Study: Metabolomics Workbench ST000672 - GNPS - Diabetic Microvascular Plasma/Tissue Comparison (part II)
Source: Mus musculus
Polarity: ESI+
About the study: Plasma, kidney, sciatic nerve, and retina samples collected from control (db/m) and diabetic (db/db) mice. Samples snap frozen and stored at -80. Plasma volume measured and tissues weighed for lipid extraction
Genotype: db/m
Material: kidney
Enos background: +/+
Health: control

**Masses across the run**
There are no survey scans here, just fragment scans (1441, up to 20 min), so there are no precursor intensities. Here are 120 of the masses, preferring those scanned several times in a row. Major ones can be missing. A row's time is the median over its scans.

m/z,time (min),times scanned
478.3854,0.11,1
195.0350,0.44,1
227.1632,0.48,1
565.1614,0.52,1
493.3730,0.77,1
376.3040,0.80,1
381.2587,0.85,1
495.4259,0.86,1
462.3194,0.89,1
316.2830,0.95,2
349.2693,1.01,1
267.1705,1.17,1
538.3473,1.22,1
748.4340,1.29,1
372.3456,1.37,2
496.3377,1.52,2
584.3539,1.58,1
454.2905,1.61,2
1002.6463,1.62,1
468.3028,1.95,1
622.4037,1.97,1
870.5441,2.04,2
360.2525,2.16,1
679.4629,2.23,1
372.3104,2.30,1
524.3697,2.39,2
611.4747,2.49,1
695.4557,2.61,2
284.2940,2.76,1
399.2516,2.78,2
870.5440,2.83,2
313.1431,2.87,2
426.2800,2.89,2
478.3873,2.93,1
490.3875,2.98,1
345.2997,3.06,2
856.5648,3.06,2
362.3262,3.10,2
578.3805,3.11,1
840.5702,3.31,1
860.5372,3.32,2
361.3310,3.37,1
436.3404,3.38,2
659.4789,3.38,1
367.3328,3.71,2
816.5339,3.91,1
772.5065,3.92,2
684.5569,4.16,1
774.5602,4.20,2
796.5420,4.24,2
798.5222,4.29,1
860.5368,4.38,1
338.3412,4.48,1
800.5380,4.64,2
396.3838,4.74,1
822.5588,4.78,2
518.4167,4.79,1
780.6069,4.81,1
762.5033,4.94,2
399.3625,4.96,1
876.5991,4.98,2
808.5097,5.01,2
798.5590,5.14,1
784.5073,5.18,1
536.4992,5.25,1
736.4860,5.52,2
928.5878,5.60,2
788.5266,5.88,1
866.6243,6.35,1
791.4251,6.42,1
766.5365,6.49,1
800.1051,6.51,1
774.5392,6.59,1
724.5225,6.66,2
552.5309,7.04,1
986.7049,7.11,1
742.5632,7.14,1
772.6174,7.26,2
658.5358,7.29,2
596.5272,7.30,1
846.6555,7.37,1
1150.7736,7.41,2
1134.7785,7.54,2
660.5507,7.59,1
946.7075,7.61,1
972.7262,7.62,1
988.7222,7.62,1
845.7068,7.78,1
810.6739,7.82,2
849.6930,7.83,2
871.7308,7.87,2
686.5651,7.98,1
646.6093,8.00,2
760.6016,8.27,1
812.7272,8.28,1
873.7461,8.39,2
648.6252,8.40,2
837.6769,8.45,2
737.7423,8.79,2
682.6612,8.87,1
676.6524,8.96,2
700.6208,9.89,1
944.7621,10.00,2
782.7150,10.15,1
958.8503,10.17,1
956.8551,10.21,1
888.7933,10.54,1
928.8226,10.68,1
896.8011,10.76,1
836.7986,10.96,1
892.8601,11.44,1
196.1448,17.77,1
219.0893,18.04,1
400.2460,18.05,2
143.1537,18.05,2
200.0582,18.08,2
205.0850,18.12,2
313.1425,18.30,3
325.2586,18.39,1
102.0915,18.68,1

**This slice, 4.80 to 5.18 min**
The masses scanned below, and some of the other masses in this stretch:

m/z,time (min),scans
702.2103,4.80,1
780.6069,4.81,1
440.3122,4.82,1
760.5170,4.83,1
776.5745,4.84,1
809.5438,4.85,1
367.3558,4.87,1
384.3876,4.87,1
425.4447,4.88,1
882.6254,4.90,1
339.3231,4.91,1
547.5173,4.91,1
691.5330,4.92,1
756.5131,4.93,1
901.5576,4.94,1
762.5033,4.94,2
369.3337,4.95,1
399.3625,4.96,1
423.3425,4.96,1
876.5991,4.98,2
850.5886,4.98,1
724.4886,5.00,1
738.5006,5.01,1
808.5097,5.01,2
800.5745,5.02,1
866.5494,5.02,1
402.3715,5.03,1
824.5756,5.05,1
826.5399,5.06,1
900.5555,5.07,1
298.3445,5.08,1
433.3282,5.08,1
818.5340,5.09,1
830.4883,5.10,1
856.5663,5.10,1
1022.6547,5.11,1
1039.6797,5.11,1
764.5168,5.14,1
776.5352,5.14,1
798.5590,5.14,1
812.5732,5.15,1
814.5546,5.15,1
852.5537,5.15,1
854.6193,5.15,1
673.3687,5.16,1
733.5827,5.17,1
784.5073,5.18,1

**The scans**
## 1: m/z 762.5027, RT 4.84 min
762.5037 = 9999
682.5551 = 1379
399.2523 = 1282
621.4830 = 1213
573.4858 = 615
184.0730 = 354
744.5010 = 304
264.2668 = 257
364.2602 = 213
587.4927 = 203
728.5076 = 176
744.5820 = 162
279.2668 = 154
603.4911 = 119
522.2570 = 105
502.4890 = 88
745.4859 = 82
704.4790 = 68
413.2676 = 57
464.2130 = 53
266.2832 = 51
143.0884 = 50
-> Tentative composition C43H73NO8P+. (p = 0.79).
Peaks:
  762.5037 precursor
  745.4859 C43H70O8P+
  744.5010 C43H71NO7P+
  603.4911 C38H68O3P+
  573.4858 C37H65O4+
  522.2570 C27H41NO7P+
  279.2668 C19H35O+
  264.2668 C18H34N+

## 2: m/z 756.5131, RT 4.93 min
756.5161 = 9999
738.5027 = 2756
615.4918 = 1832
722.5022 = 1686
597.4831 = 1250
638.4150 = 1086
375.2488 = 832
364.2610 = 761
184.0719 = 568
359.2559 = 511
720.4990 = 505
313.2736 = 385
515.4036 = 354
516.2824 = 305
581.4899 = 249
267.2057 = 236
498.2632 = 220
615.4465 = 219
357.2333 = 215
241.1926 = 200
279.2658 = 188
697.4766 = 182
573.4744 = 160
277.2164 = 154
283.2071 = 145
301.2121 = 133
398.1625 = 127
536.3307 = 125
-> Tentative composition C41H75NO9P+. (p = 0.76).
Peaks:
  756.5161 precursor
  738.5027 C41H73NO8P+
  720.4990 C41H71NO7P+
  697.4766 C39H70O8P+
  638.4150 C35H61NO7P+
  536.3307 C26H51NO8P+
  498.2632 C25H41NO7P+
  375.2488 C23H35O4+
  359.2559 C23H35O3+
  313.2736 C19H37O3+
  283.2071 C20H27O+
  279.2658 C19H35O+
  277.2164 C18H29O2+
  267.2057 C13H32O3P+
  241.1926 C18H25+

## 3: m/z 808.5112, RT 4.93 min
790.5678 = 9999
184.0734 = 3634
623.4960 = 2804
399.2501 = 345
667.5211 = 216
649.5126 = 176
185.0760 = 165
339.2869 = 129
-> The ion is C44H75NO10P+.

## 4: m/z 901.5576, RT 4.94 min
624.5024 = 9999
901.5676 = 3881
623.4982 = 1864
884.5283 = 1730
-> Tentative composition C47H83NO13P+. The selected precursor is its M+1 isotope peak. (p = 0.71)

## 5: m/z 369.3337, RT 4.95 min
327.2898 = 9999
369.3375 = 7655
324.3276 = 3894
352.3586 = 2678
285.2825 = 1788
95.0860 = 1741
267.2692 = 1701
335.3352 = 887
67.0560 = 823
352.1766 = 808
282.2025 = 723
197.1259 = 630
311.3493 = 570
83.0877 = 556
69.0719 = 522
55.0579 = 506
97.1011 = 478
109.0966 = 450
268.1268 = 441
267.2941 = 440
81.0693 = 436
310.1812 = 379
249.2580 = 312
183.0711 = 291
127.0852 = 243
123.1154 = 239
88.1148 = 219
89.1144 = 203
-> Neutral losses: C3H6 to 327.2898. Small ions: 95.0860 C7H11+.

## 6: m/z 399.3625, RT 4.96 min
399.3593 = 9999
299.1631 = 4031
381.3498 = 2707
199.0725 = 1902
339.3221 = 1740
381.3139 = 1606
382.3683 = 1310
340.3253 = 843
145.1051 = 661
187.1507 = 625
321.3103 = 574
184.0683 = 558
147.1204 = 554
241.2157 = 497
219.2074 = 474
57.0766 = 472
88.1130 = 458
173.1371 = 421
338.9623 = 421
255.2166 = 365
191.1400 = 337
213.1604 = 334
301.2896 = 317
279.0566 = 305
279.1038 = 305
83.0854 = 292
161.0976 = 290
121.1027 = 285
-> The ion is C28H47O+. A better scan would help confirm this.

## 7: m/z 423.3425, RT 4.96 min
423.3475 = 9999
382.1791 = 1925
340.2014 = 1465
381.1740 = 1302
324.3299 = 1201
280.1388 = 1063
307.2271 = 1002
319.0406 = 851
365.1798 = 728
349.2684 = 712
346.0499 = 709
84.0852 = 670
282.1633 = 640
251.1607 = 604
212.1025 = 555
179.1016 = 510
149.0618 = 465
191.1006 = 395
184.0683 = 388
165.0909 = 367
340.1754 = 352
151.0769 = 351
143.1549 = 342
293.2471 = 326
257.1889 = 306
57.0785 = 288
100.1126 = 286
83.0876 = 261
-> Tentative composition C24H48NaO4+. Another ion of the same compound would help confirm this.

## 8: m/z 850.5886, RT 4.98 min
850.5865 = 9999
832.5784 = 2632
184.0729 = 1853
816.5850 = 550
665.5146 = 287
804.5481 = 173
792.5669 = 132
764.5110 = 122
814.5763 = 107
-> Probably PC 40:6;O, C48H84NO9P, as [M+H]+. (p = 0.84).
Peaks:
  850.5865 precursor
  832.5784 C48H83NO8P+
  814.5763 C48H81NO7P+
  804.5481 C46H79NO8P+

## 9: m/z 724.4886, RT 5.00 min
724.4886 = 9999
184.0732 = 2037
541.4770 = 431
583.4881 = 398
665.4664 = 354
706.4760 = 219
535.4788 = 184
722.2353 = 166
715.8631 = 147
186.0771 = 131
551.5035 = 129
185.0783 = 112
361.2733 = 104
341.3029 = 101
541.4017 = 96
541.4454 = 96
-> Lipid: PC 32:5 (C40H70NO8P, [M+H]+). Sum composition; the individual chains are not resolved.
Peaks:
  724.4886 precursor
  706.4760 C40H69NO7P+
  551.5035 C35H67O4+
  361.2733 C23H37O3+
  341.3029 C21H41O3+

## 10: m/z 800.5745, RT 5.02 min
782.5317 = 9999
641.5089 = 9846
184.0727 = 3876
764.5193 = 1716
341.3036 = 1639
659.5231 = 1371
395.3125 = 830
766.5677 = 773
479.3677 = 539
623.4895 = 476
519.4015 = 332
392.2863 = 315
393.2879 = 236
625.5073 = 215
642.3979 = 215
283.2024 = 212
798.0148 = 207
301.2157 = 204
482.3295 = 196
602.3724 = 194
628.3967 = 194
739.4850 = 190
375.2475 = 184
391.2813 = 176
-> Tentative composition C44H83NO9P+. Another ion of the same compound would help confirm this. (p = 0.52).
Peaks:
  659.5231 C41H71O6+
  395.3125 C24H43O4+
  341.3036 C21H41O3+

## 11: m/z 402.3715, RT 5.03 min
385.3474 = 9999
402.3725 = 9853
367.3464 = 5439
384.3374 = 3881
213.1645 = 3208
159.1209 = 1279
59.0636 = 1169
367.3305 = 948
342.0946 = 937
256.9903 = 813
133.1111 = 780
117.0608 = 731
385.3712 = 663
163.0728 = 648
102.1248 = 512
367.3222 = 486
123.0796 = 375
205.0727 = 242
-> The ion is C27H48NO+. (p = 0.97). Class: Steroids and steroid derivatives. A better scan would help confirm this.
Peaks:
  402.3725 precursor
  385.3474 C27H45O+
  213.1645 C16H21+

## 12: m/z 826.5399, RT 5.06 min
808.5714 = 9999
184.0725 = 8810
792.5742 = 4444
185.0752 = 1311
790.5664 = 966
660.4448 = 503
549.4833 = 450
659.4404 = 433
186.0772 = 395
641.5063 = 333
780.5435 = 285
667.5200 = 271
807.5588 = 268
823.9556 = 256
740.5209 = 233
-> Tentative composition C41H81NO13P+.

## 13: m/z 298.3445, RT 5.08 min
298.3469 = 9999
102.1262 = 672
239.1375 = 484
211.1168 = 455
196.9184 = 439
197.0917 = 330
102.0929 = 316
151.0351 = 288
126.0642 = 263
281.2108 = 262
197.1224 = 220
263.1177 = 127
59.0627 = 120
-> Tentative composition C20H44N+.

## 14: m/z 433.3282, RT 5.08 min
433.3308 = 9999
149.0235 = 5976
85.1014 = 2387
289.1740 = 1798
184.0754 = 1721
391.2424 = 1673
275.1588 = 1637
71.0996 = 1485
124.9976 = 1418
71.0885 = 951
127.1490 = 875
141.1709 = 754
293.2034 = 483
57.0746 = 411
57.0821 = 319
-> The ion is C27H45O4+.

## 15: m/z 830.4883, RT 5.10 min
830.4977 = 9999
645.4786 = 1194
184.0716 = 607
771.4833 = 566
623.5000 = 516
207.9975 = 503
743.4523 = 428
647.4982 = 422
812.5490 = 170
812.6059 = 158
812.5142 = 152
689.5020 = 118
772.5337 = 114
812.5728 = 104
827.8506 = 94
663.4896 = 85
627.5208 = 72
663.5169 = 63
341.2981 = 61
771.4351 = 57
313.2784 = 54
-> Ion C44H74NNaO10P+, likely [M+Na]+ of C44H74NO10P; structure open. (p = 0.91). Class: Glycerophospholipids.
Peaks:
  830.4977 precursor
  207.9975 C3H8NNaO6P+

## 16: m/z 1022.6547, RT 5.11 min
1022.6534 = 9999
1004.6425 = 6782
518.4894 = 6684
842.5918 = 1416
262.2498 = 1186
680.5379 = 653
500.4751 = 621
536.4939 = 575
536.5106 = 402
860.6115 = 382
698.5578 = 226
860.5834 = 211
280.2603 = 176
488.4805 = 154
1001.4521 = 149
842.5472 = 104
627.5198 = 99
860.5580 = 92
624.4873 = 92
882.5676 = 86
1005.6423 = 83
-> Tentatively CCCCCCCCCC=CCCC=CC(O)C(COC1OC(CO)C(OC2OC(CO)C(OC3OC(CO)C(O)C(O)C3O)C(O)C2O)C(O)C1O)NC(=O)CCCCCCCCCCCCCCC or a related isomer (C52H95NO18, [M+H]+). (p = 0.53). Class: Sphingolipids.
Peaks:
  1022.6534 precursor
  1004.6425 C52H94NO17+
  860.6115 C46H86NO13+
  842.5918 C46H84NO12+
  518.4894 C34H64NO2+
Structure candidates for C52H95NO18 [M+H]+, most likely first:
  CCCCCCCCCC=CCCC=CC(O)C(COC1OC(CO)C(OC2OC(CO)C(OC3OC(CO)C(O)C(O)C3O)C(O)C2O)C(O)C1O)NC(=O)CCCCCCCCCCCCCCC: 0.31
  CCCCCCCCCCCCCCCCCCCCCCCC=CCCC=CC(O)C(COC1OC(CO)C(OC2OC(CO)C(OC3OC(CO)C(O)C(O)C3O)C(O)C2O)C(O)C1O)NC(C)=O: 0.05
  CCCCCCCCCCCCCCCCCCCCCCC=CCCC=CC(O)C(COC1OC(CO)C(OC2OC(CO)C(OC3OC(CO)C(O)C(O)C3O)C(O)C2O)C(O)C1O)NC(=O)CC: 0.04
  none of these: 0.60

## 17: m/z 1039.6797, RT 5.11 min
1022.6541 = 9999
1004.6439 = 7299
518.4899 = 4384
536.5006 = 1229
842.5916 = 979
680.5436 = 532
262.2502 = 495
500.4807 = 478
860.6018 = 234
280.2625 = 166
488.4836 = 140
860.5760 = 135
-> Elutes with scan 16, and the two masses fit one molecule, C52H95NO18, as [M+H]+ there and [M+NH4]+ here. Tentatively CCCCCCCCCC=CCCC=CC(O)C(COC1OC(CO)C(OC2OC(CO)C(OC3OC(CO)C(O)C(O)C3O)C(O)C2O)C(O)C1O)NC(=O)CCCCCCCCCCCCCCC or a related isomer (C52H95NO18, [M+NH4]+). (p = 0.52). Class: Sphingolipids.
Peaks:
  1022.6541 C52H96NO18+
  1004.6439 C52H94NO17+
  842.5916 C46H84NO12+
  680.5436 C40H74NO7+
  518.4899 C34H64NO2+
  500.4807 C34H62NO+
  262.2502 C18H32N+
Structure candidates for C52H95NO18 [M+NH4]+, most likely first:
  CCCCCCCCCC=CCCC=CC(O)C(COC1OC(CO)C(OC2OC(CO)C(OC3OC(CO)C(O)C(O)C3O)C(O)C2O)C(O)C1O)NC(=O)CCCCCCCCCCCCCCC: 0.28
  iGb3Cer d18:0/16:2, CCCC=CCC=CCCCCCCCC(=O)NC(COC1OC(CO)C(OC2OC(CO)C(O)C(OC3OC(CO)C(O)C(O)C3O)C2O)C(O)C1O)C(O)CCCCCCCCCCCCCCC: 0.08
  none of these: 0.64

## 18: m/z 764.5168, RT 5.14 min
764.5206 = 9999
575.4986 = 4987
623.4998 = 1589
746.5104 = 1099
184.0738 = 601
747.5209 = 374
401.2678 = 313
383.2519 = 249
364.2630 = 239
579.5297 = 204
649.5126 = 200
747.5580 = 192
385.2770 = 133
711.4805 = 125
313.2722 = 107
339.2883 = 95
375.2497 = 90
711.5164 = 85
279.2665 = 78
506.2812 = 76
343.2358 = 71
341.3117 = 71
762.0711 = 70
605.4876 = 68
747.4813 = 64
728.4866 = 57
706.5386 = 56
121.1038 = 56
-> Tentative composition C43H75NO8P+. (p = 0.76).
Peaks:
  764.5206 precursor
  746.5104 C43H73NO7P+

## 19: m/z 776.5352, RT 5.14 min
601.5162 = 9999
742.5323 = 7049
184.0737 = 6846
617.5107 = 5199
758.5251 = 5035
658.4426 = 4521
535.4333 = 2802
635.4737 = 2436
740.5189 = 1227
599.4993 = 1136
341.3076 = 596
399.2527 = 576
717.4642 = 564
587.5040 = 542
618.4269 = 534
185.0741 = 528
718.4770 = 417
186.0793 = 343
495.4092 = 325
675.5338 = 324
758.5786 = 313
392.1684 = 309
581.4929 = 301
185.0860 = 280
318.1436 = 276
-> Neutral losses: H2O to 758.5251, 2 H2O to 740.5189.

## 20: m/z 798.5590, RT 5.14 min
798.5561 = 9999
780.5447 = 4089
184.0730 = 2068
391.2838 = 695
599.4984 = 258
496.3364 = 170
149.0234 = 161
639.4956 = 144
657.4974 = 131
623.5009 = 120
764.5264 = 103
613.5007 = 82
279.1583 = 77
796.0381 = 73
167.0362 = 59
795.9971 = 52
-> The ion is C44H81NO9P+.

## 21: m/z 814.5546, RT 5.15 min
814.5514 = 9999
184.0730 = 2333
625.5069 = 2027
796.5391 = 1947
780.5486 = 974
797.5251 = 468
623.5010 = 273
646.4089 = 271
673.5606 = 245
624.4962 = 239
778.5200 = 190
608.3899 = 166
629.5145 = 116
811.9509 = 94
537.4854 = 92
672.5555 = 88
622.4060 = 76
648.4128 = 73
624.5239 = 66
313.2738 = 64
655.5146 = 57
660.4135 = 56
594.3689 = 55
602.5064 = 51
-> Probably PC 36:4;O2, C44H80NO10P, as [M+H]+. (p = 0.73).
Peaks:
  814.5514 precursor
  797.5251 C44H78O10P+
  646.4089 C33H61NO9P+
  629.5145 C40H69O5+
  624.4962 C33H71NO7P+
  608.3899 C30H59NO9P+

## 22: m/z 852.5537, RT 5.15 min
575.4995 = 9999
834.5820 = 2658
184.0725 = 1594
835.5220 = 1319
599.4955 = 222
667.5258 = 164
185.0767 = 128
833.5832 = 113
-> Level 3: PI 34:2 | C43H79O13P | [M+NH4]+. Sum composition; the individual chains are not resolved.

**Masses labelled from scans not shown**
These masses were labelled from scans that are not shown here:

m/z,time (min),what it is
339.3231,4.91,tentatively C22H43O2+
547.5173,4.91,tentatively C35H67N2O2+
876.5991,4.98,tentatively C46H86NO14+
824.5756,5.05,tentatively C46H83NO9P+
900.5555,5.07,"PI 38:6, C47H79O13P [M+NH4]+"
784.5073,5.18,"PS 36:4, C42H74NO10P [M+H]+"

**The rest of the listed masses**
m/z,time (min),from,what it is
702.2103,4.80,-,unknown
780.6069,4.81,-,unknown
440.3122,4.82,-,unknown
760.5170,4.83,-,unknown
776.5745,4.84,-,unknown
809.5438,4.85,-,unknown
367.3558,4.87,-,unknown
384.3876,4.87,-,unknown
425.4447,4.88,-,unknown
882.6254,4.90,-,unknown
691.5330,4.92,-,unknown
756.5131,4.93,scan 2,tentatively C41H75NO9P+
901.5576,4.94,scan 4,perhaps an isotope peak of C47H83NO13P+
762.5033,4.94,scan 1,tentatively C43H73NO8P+
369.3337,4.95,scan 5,unknown
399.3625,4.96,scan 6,probably C28H47O+
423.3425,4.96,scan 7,tentatively C24H48NaO4+
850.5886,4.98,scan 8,"likely PC 40:6;O, C48H84NO9P [M+H]+"
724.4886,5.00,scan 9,"PC 32:5, C40H70NO8P [M+H]+"
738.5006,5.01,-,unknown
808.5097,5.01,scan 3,probably C44H75NO10P+
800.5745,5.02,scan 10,tentatively C44H83NO9P+
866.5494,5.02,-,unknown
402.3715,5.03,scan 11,probably C27H48NO+
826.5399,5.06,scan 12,tentatively C41H81NO13P+
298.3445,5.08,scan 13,tentatively C20H44N+
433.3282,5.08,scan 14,probably C27H45O4+
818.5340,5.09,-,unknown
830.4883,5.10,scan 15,probably C44H74NO10P [M+Na]+
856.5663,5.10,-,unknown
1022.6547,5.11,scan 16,"tentatively CCCCCCCCCC=CCCC=CC(O)C(COC1OC(CO)C(OC2OC(CO)C(OC3OC(CO)C(O)C(O)C3O)C(O)C2O)C(O)C1O)NC(=O)CCCCCCCCCCCCCCC or an isomer, C52H95NO18 [M+H]+"
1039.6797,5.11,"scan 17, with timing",probably [M+NH4]+ of the molecule that gives 1022.6547 (C52H95NO18)
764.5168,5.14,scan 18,tentatively C43H75NO8P+
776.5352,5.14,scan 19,unknown
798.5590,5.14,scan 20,probably C44H81NO9P+
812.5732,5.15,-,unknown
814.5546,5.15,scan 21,"likely PC 36:4;O2, C44H80NO10P [M+H]+"
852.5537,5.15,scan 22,"PI 34:2, C43H79O13P [M+NH4]+"
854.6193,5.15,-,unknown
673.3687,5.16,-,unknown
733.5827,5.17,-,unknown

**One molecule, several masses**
- At 5.11 min, 2 masses probably come from one molecule, tentatively CCCCCCCCCC=CCCC=CC(O)C(COC1OC(CO)C(OC2OC(CO)C(OC3OC(CO)C(O)C(O)C3O)C(O)C2O)C(O)C1O)NC(=O)CCCCCCCCCCCCCCC or an isomer (C52H95NO18): 1022.6547 [M+H]+ and 1039.6797 [M+NH4]+.